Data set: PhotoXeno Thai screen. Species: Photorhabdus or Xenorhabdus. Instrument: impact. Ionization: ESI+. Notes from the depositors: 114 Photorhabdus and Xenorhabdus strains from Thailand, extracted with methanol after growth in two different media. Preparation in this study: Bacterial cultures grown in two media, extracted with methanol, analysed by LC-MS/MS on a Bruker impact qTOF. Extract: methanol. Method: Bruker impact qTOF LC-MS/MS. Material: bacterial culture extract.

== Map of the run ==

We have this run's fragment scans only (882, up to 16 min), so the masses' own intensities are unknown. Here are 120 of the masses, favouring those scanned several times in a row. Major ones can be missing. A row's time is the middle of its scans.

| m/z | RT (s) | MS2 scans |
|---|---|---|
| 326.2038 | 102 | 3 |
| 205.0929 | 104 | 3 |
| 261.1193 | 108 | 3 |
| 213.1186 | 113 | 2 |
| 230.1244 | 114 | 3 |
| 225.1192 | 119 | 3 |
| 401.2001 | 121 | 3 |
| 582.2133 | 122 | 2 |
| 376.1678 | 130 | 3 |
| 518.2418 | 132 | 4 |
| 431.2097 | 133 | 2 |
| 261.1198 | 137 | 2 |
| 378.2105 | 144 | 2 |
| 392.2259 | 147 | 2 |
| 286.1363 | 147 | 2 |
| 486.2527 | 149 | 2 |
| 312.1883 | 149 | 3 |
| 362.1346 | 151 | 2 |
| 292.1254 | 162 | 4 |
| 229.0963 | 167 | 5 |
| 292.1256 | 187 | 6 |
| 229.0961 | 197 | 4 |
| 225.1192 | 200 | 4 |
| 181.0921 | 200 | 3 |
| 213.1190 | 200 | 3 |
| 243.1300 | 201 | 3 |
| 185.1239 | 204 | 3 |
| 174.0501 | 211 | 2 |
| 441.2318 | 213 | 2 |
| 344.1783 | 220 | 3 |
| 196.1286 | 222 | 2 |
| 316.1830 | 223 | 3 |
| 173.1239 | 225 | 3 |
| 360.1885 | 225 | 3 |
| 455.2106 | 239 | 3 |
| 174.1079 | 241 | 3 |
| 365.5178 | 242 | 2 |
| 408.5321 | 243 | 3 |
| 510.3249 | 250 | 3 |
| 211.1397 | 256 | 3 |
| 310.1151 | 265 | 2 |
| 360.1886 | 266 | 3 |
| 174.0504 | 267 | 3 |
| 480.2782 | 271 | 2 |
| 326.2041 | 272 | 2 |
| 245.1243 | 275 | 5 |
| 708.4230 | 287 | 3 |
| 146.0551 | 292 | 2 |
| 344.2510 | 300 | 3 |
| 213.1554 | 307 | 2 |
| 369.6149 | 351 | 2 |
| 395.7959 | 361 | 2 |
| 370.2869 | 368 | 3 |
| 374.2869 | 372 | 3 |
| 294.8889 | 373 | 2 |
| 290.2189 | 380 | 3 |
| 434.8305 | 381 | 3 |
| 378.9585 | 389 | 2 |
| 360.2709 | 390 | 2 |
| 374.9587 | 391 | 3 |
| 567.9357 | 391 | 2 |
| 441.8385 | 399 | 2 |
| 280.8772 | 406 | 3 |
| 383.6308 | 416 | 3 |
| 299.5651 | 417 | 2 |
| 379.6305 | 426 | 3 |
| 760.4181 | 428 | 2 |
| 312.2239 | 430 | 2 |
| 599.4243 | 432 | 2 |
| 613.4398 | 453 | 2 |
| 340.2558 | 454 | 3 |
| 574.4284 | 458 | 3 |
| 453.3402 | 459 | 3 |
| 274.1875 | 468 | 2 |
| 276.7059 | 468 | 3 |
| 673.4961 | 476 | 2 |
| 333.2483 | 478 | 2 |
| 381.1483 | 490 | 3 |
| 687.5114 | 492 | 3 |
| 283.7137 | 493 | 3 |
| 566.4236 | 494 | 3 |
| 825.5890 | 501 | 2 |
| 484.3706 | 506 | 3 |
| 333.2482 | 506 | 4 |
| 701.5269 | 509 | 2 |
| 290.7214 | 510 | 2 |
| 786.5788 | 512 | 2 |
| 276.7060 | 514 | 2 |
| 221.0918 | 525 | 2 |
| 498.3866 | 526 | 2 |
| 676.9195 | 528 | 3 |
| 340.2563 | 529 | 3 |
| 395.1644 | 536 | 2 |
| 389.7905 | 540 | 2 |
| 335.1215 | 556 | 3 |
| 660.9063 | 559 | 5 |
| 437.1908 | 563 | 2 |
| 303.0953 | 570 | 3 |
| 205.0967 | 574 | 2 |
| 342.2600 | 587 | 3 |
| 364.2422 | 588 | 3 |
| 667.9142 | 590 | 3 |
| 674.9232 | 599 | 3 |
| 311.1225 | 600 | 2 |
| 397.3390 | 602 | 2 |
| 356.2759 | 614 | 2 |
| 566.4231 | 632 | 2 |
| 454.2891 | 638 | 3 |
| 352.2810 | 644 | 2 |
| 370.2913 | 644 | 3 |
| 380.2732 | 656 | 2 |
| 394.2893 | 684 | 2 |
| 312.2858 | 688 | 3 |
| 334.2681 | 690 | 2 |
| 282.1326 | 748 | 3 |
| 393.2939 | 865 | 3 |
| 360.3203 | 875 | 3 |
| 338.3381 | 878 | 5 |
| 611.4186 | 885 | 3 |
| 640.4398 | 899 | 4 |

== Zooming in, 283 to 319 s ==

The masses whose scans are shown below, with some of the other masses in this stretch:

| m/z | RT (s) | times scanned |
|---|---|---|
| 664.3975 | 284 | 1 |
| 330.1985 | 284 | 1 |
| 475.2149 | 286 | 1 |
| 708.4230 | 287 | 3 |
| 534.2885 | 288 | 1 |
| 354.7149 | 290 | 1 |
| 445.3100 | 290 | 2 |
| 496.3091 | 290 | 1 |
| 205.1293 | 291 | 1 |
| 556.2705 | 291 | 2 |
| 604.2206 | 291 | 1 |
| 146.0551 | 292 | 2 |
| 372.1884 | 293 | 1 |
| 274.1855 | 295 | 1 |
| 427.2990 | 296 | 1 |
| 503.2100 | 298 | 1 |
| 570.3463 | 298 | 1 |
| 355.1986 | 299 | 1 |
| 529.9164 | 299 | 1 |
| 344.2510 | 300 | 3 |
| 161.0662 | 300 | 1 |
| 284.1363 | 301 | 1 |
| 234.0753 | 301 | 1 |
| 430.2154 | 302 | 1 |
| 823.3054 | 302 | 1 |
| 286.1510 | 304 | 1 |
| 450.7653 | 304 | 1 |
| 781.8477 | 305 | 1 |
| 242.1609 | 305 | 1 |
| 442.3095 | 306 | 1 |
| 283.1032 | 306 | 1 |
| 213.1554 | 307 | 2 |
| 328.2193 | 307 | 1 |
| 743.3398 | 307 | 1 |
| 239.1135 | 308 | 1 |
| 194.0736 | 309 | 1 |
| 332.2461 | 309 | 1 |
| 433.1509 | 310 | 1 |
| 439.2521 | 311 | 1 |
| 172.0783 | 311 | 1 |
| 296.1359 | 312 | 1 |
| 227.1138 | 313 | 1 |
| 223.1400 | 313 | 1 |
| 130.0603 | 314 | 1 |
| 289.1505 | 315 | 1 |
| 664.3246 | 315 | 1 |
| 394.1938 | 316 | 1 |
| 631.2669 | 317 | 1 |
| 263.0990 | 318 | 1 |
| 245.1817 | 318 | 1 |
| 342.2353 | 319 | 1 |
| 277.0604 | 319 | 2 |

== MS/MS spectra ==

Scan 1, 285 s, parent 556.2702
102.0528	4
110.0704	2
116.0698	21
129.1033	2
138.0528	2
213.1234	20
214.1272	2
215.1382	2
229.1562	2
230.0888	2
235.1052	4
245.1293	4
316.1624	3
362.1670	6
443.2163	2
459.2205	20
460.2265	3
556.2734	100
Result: Likely formula C26H39N5O7 ([M+Na]+, ion C26H39N5NaO7+). Estimated probability 0.79.
Annotated peaks:
- m/z 110.0704 C5H8N3+
- m/z 116.0698 C5H10NO2+
- m/z 556.2734 precursor

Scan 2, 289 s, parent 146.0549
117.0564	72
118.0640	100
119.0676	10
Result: Best ion formula, uncertain: C7H9NNaO+. A better scan would help confirm this.

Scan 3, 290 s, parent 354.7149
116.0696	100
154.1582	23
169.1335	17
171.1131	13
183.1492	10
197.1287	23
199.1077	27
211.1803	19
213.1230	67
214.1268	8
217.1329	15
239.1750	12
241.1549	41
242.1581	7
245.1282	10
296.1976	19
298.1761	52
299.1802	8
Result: By mass alone: 154.1582 C10H20N+, 116.0696 C5H10NO2+. No confident formula. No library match.

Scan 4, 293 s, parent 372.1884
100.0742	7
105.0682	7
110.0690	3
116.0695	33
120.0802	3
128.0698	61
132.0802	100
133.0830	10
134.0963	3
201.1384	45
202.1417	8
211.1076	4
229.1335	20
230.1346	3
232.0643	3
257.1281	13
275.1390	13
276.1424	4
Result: Best ion formula, uncertain: C20H26N3O4+. Estimated probability 0.65.
Annotated peaks:
- m/z 100.0742 C5H10NO+
- m/z 105.0682 C8H9+
- m/z 116.0695 C5H10NO2+
- m/z 128.0698 C6H10NO2+
- m/z 132.0802 C9H10N+
- m/z 201.1384 C13H17N2+
- m/z 229.1335 C14H17N2O+
- m/z 257.1281 C15H17N2O2+
- m/z 275.1390 C15H19N2O3+ (loss of C5H7NO)

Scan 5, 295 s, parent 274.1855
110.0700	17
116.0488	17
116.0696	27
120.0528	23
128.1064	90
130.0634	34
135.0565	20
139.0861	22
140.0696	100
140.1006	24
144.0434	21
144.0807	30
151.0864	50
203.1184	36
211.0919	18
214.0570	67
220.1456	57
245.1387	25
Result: By mass alone: 116.0696 C5H10NO2+. No confident formula. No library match.

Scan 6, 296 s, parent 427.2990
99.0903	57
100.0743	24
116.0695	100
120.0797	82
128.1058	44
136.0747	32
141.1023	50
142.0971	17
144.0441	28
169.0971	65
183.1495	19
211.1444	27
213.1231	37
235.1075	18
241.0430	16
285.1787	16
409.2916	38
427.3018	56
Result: Likely formula C20H38N6O4 ([M+H]+, ion C20H39N6O4+). Estimated probability 0.89.
Candidates for C20H38N6O4 [M+H]+, with the chance of each:
- leupeptin, CC(=O)NC(CC(C)C)C(=O)NC(CC(C)C)C(=O)NC(C=O)CCCNC(=N)N, p=15%
- CCC(C)C(NC(=O)C(CC(C)C)NC(C)=O)C(=O)NC1CCCN(C(=N)N)C1O, p=3%
- none of these, p=82%
Annotated peaks:
- m/z 99.0903 C5H11N2+
- m/z 100.0743 C5H10NO+
- m/z 116.0695 C5H10NO2+
- m/z 120.0797 C8H10N+
- m/z 128.1058 C7H14NO+
- m/z 136.0747 C8H10NO+
- m/z 141.1023 C7H13N2O+
- m/z 142.0971 C6H12N3O+
- m/z 144.0441 C9H6NO+
- m/z 169.0971 C8H13N2O2+
- m/z 183.1495 C10H19N2O+
- m/z 213.1231 C10H17N2O3+
- m/z 285.1787 C14H25N2O4+
- m/z 409.2916 C20H37N6O3+ (loss of H2O)
- m/z 427.3018 precursor

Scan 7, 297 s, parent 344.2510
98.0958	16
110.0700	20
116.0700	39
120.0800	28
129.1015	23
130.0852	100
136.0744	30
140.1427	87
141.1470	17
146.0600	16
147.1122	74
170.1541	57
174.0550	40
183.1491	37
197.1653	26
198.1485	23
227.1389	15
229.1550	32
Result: Likely formula C17H33N3O4 ([M+H]+, ion C17H34N3O4+). Estimated probability 0.73.
Annotated peaks:
- m/z 98.0958 C6H12N+
- m/z 110.0700 C5H8N3+
- m/z 116.0700 C5H10NO2+
- m/z 120.0800 C8H10N+
- m/z 130.0852 C6H12NO2+
- m/z 136.0744 C8H10NO+
- m/z 140.1427 C9H18N+
- m/z 146.0600 C9H8NO+
- m/z 147.1122 C6H15N2O2+
- m/z 170.1541 C10H20NO+
- m/z 174.0550 C10H8NO2+
- m/z 183.1491 C10H19N2O+
- m/z 197.1653 C11H21N2O+
- m/z 198.1485 C11H20NO2+
- m/z 227.1389 C11H19N2O3+

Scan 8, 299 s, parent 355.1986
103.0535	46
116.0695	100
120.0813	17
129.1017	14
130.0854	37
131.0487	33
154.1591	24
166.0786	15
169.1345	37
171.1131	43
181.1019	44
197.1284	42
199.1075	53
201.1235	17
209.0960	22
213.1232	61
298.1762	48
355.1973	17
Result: Best ion formula, uncertain: C21H27N2O3+. A better scan would help confirm this. Estimated probability 0.77.
Annotated peaks:
- m/z 103.0535 C8H7+
- m/z 116.0695 C5H10NO2+
- m/z 120.0813 C8H10N+
- m/z 130.0854 C6H12NO2+
- m/z 131.0487 C9H7O+
- m/z 154.1591 C10H20N+
- m/z 169.1345 C9H17N2O+
- m/z 171.1131 C8H15N2O2+
- m/z 181.1019 C14H13+
- m/z 197.1284 C10H17N2O2+
- m/z 199.1075 C9H15N2O3+
- m/z 201.1235 C9H17N2O3+
- m/z 209.0960 C15H13O+
- m/z 213.1232 C10H17N2O3+
- m/z 298.1762 C19H24NO2+ (loss of C2H3NO)
- m/z 355.1973 precursor

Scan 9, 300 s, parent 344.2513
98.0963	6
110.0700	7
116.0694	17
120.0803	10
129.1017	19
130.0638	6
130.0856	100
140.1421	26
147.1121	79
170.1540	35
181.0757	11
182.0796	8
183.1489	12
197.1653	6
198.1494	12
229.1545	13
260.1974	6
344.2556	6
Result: Likely formula C17H33N3O4 ([M+H]+, ion C17H34N3O4+). Estimated probability 0.76.
Annotated peaks:
- m/z 98.0963 C6H12N+
- m/z 110.0700 C5H8N3+
- m/z 116.0694 C5H10NO2+
- m/z 120.0803 C8H10N+
- m/z 130.0638 C9H8N+
- m/z 130.0856 C6H12NO2+
- m/z 140.1421 C9H18N+
- m/z 147.1121 C6H15N2O2+
- m/z 170.1540 C10H20NO+
- m/z 182.0796 C9H12NO3+
- m/z 183.1489 C10H19N2O+
- m/z 197.1653 C11H21N2O+
- m/z 198.1494 C11H20NO2+
- m/z 229.1545 C11H21N2O3+
- m/z 344.2556 precursor

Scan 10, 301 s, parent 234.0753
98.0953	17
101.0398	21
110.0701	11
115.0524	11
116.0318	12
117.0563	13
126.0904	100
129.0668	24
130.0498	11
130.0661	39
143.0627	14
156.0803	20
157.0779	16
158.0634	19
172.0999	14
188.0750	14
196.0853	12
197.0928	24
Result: Best ion formula, uncertain: C12H12NO4+. A better scan would help confirm this.

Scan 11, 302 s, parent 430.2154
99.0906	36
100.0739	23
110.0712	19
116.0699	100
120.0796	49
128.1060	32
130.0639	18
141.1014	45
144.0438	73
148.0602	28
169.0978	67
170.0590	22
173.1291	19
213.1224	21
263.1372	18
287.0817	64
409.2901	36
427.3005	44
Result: By mass alone: 116.0699 C5H10NO2+, 99.0906 C5H11N2+. Tentative formulas, best first: C19H32N3O8+, score 0.11. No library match.

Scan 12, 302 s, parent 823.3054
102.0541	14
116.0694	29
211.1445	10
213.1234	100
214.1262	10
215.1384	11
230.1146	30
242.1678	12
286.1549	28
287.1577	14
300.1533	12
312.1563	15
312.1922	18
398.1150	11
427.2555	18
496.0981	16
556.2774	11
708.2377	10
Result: By mass alone: 116.0694 C5H10NO2+, 102.0541 C4H8NO2+. No confident formula. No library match.

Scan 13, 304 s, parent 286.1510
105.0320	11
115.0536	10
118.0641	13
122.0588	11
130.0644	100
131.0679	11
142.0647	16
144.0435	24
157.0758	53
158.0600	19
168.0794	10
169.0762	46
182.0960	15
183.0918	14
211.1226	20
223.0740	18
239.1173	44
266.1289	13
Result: Best ion formula, uncertain: C16H20N3O2+. Estimated probability 0.58.
Annotated peaks:
- m/z 105.0320 C7H5O+
- m/z 115.0536 C9H7+
- m/z 118.0641 C8H8N+
- m/z 122.0588 C7H8NO+
- m/z 130.0644 C9H8N+
- m/z 142.0647 C10H8N+
- m/z 144.0435 C9H6NO+
- m/z 157.0758 C10H9N2+
- m/z 158.0600 C10H8NO+
- m/z 168.0794 C12H10N+
- m/z 169.0762 C11H9N2+
- m/z 182.0960 C13H12N+
- m/z 183.0918 C12H11N2+
- m/z 211.1226 C14H15N2+ (loss of C2H5NO2)
- m/z 239.1173 C15H15N2O+ (loss of CH5NO)

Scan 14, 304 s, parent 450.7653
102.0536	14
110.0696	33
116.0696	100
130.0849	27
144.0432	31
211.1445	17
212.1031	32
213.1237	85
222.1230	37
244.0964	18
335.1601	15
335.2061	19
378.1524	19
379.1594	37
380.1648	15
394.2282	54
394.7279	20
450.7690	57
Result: By mass alone: 116.0696 C5H10NO2+, 102.0536 C4H8NO2+. No confident formula. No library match.

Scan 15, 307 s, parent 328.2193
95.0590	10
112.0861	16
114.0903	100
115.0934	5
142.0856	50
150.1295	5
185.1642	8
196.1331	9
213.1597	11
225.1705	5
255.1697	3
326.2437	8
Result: Best ion formula, uncertain: C16H30N3O4+. Estimated probability 0.51.
Annotated peaks:
- m/z 95.0590 C5H7N2+
- m/z 112.0861 C5H10N3+
- m/z 114.0903 C6H12NO+
- m/z 142.0856 C7H12NO2+
- m/z 185.1642 C10H21N2O+
- m/z 196.1331 C11H18NO2+
- m/z 213.1597 C11H21N2O2+

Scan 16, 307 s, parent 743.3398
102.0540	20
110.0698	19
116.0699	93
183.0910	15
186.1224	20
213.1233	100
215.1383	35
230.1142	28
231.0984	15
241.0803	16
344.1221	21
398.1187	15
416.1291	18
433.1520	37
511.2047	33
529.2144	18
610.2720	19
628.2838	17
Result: By mass alone: 116.0699 C5H10NO2+, 102.0540 C4H8NO2+. No confident formula. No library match.

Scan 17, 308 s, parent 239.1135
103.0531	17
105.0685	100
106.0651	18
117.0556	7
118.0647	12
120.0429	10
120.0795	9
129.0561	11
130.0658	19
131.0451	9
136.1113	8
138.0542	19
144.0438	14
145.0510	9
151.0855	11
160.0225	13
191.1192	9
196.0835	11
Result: Tentative formulas, best first: C10H15N4O3+, score 0.14. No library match.

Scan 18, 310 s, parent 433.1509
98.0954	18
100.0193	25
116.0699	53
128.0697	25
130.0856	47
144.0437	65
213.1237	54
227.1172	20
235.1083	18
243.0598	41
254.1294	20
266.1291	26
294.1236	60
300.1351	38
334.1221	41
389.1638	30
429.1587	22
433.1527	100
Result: Losses from the precursor: CO2 to 389.1638. By mass alone: 116.0699 C5H10NO2+, 98.0954 C6H12N+. Tentative formulas, best first: C20H25N4O5S+, score 0.17. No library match.

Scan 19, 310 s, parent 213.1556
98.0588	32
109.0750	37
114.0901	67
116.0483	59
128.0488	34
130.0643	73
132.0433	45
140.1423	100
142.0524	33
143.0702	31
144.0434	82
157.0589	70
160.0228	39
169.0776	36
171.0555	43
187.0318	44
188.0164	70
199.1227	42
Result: Likely formula C11H20N2O2 ([M+H]+, ion C11H21N2O2+). Some main peaks are unassigned, so the spectrum may be mixed.

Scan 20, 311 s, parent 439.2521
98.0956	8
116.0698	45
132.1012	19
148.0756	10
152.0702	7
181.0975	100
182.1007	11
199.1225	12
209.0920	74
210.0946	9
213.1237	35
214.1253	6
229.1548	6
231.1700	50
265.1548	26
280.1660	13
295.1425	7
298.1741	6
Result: Best ion formula, uncertain: C21H35N4O6+. Estimated probability 0.79.
Annotated peaks:
- m/z 98.0956 C6H12N+
- m/z 116.0698 C5H10NO2+
- m/z 132.1012 C6H14NO2+
- m/z 148.0756 C9H10NO+
- m/z 152.0702 C8H10NO2+
- m/z 181.0975 C9H13N2O2+
- m/z 199.1225 C13H15N2+
- m/z 209.0920 C10H13N2O3+
- m/z 231.1700 C11H23N2O3+
- m/z 295.1425 C18H19N2O2+
- m/z 298.1741 C14H24N3O4+

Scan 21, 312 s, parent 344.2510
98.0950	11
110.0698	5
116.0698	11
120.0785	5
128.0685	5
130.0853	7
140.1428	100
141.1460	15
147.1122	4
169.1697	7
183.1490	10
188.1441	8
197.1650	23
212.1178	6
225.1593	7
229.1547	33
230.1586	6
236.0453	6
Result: Best ion formula, uncertain: C17H34N3O4+. A better scan would help confirm this. Estimated probability 0.73.
Annotated peaks:
- m/z 98.0950 C6H12N+
- m/z 110.0698 C5H8N3+
- m/z 116.0698 C5H10NO2+
- m/z 120.0785 C8H10N+
- m/z 128.0685 C6H10NO2+
- m/z 130.0853 C6H12NO2+
- m/z 140.1428 C9H18N+
- m/z 147.1122 C6H15N2O2+
- m/z 169.1697 C10H21N2+
- m/z 183.1490 C10H19N2O+
- m/z 188.1441 C13H18N+
- m/z 197.1650 C11H21N2O+
- m/z 225.1593 C12H21N2O2+

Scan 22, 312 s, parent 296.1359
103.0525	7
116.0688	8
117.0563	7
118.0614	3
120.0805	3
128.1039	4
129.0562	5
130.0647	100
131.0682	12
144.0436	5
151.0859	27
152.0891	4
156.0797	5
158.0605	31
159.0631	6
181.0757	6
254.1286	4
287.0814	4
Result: Best ion formula, uncertain: C17H18N3O2+. Estimated probability 0.51.
Annotated peaks:
- m/z 103.0525 C8H7+
- m/z 116.0688 C5H10NO2+
- m/z 130.0647 C9H8N+
- m/z 144.0436 C9H6NO+
- m/z 151.0859 C8H11N2O+
- m/z 156.0797 C11H10N+
- m/z 158.0605 C10H8NO+
- m/z 181.0757 C12H9N2+
- m/z 254.1286 C15H16N3O+ (loss of C2H2O)

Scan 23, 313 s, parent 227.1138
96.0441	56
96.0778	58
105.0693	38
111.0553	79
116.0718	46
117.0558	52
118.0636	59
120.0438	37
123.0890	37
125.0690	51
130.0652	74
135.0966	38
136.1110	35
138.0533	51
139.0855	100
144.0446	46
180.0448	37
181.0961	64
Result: By mass alone: 116.0718 C5H10NO2+, 111.0553 C5H7N2O+. Tentative formulas, best first: C14H15N2O+, score 0.08. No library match.

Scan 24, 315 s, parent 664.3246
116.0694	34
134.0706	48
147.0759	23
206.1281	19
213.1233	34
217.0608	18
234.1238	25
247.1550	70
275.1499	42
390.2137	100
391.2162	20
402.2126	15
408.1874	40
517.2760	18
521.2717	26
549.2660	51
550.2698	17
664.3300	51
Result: By mass alone: 116.0694 C5H10NO2+. No confident formula. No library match.

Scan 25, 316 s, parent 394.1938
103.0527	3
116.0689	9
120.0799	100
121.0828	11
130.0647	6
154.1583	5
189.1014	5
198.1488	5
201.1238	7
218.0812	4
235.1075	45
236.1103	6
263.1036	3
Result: Likely formula C19H27N3O6 ([M+H]+, ion C19H28N3O6+). Estimated probability 0.93. Likely class: Polypeptides.
Candidates for C19H27N3O6 [M+H]+, with the chance of each:
- Asp-Phe-Ile, CCC(C)C(NC(=O)C(Cc1ccccc1)NC(=O)C(N)CC(=O)O)C(=O)O, p=8%
- Asp-Phe-Leu, CC(C)CC(NC(=O)C(Cc1ccccc1)NC(=O)C(N)CC(=O)O)C(=O)O, p=6%
- none of these, p=86%
Annotated peaks:
- m/z 116.0689 C5H10NO2+
- m/z 120.0799 C8H10N+
- m/z 130.0647 C9H8N+
- m/z 154.1583 C10H20N+
- m/z 189.1014 C11H13N2O+
- m/z 198.1488 C11H20NO2+
- m/z 201.1238 C9H17N2O3+
- m/z 218.0812 C12H12NO3+
- m/z 235.1075 C12H15N2O3+

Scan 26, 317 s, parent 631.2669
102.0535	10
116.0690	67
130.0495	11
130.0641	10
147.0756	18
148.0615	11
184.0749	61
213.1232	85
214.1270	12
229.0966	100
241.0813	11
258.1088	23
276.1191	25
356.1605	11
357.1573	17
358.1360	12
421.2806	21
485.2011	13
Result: By mass alone: 116.0690 C5H10NO2+, 102.0535 C4H8NO2+. No confident formula. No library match.

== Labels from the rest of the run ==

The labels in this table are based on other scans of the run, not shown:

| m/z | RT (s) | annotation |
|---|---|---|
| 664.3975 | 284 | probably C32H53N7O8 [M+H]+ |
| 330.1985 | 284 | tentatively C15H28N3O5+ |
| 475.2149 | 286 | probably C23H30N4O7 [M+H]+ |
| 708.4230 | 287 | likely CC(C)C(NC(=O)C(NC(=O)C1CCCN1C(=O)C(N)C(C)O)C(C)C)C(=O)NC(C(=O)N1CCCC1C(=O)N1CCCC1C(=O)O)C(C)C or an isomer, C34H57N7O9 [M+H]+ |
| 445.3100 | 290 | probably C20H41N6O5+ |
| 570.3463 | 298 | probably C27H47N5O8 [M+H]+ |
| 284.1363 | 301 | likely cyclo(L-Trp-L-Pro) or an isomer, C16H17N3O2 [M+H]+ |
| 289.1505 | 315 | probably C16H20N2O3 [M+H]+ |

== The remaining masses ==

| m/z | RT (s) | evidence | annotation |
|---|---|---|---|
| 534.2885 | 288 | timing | probably [M+H]+ of the molecule that gives 556.2705 (C26H39N5O7) |
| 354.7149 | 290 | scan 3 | unassigned |
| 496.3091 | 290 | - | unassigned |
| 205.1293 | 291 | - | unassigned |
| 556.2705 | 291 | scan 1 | probably C26H39N5O7 [M+Na]+ |
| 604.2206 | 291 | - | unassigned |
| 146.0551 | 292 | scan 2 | tentatively C7H9NNaO+ |
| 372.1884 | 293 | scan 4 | tentatively C20H26N3O4+ |
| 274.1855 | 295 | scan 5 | unassigned |
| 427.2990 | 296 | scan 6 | probably C20H38N6O4 [M+H]+ |
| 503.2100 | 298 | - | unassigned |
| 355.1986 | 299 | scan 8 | tentatively C21H27N2O3+ |
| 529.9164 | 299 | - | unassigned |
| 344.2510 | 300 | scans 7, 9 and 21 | probably C17H33N3O4 [M+H]+ |
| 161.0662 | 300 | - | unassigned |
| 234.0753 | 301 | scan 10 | tentatively C12H12NO4+ |
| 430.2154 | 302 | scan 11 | unassigned |
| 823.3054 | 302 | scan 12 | unassigned |
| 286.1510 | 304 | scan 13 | tentatively C16H20N3O2+ |
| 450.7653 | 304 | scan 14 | unassigned |
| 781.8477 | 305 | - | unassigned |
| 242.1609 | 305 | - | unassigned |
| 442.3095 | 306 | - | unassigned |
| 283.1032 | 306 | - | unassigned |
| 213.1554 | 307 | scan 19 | probably C11H20N2O2 [M+H]+ (the spectrum may be mixed) |
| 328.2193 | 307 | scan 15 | tentatively C16H30N3O4+ |
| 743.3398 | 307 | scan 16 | unassigned |
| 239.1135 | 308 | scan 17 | unassigned |
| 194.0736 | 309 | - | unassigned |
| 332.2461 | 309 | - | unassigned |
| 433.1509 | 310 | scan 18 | unassigned |
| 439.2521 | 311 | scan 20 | tentatively C21H35N4O6+ |
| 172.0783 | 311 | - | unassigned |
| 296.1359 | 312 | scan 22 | tentatively C17H18N3O2+ |
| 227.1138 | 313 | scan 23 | unassigned |
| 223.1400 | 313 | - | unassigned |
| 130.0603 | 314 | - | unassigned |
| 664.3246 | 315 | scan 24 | unassigned |
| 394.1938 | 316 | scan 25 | probably C19H27N3O6 [M+H]+ |
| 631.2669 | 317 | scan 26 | unassigned |
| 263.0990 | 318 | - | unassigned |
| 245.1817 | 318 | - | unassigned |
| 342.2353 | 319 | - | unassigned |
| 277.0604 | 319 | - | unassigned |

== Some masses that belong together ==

- At 291 s, 2 masses probably come from one molecule, C26H39N5O7: 556.2705 [M+Na]+ and 534.2885 [M+H]+.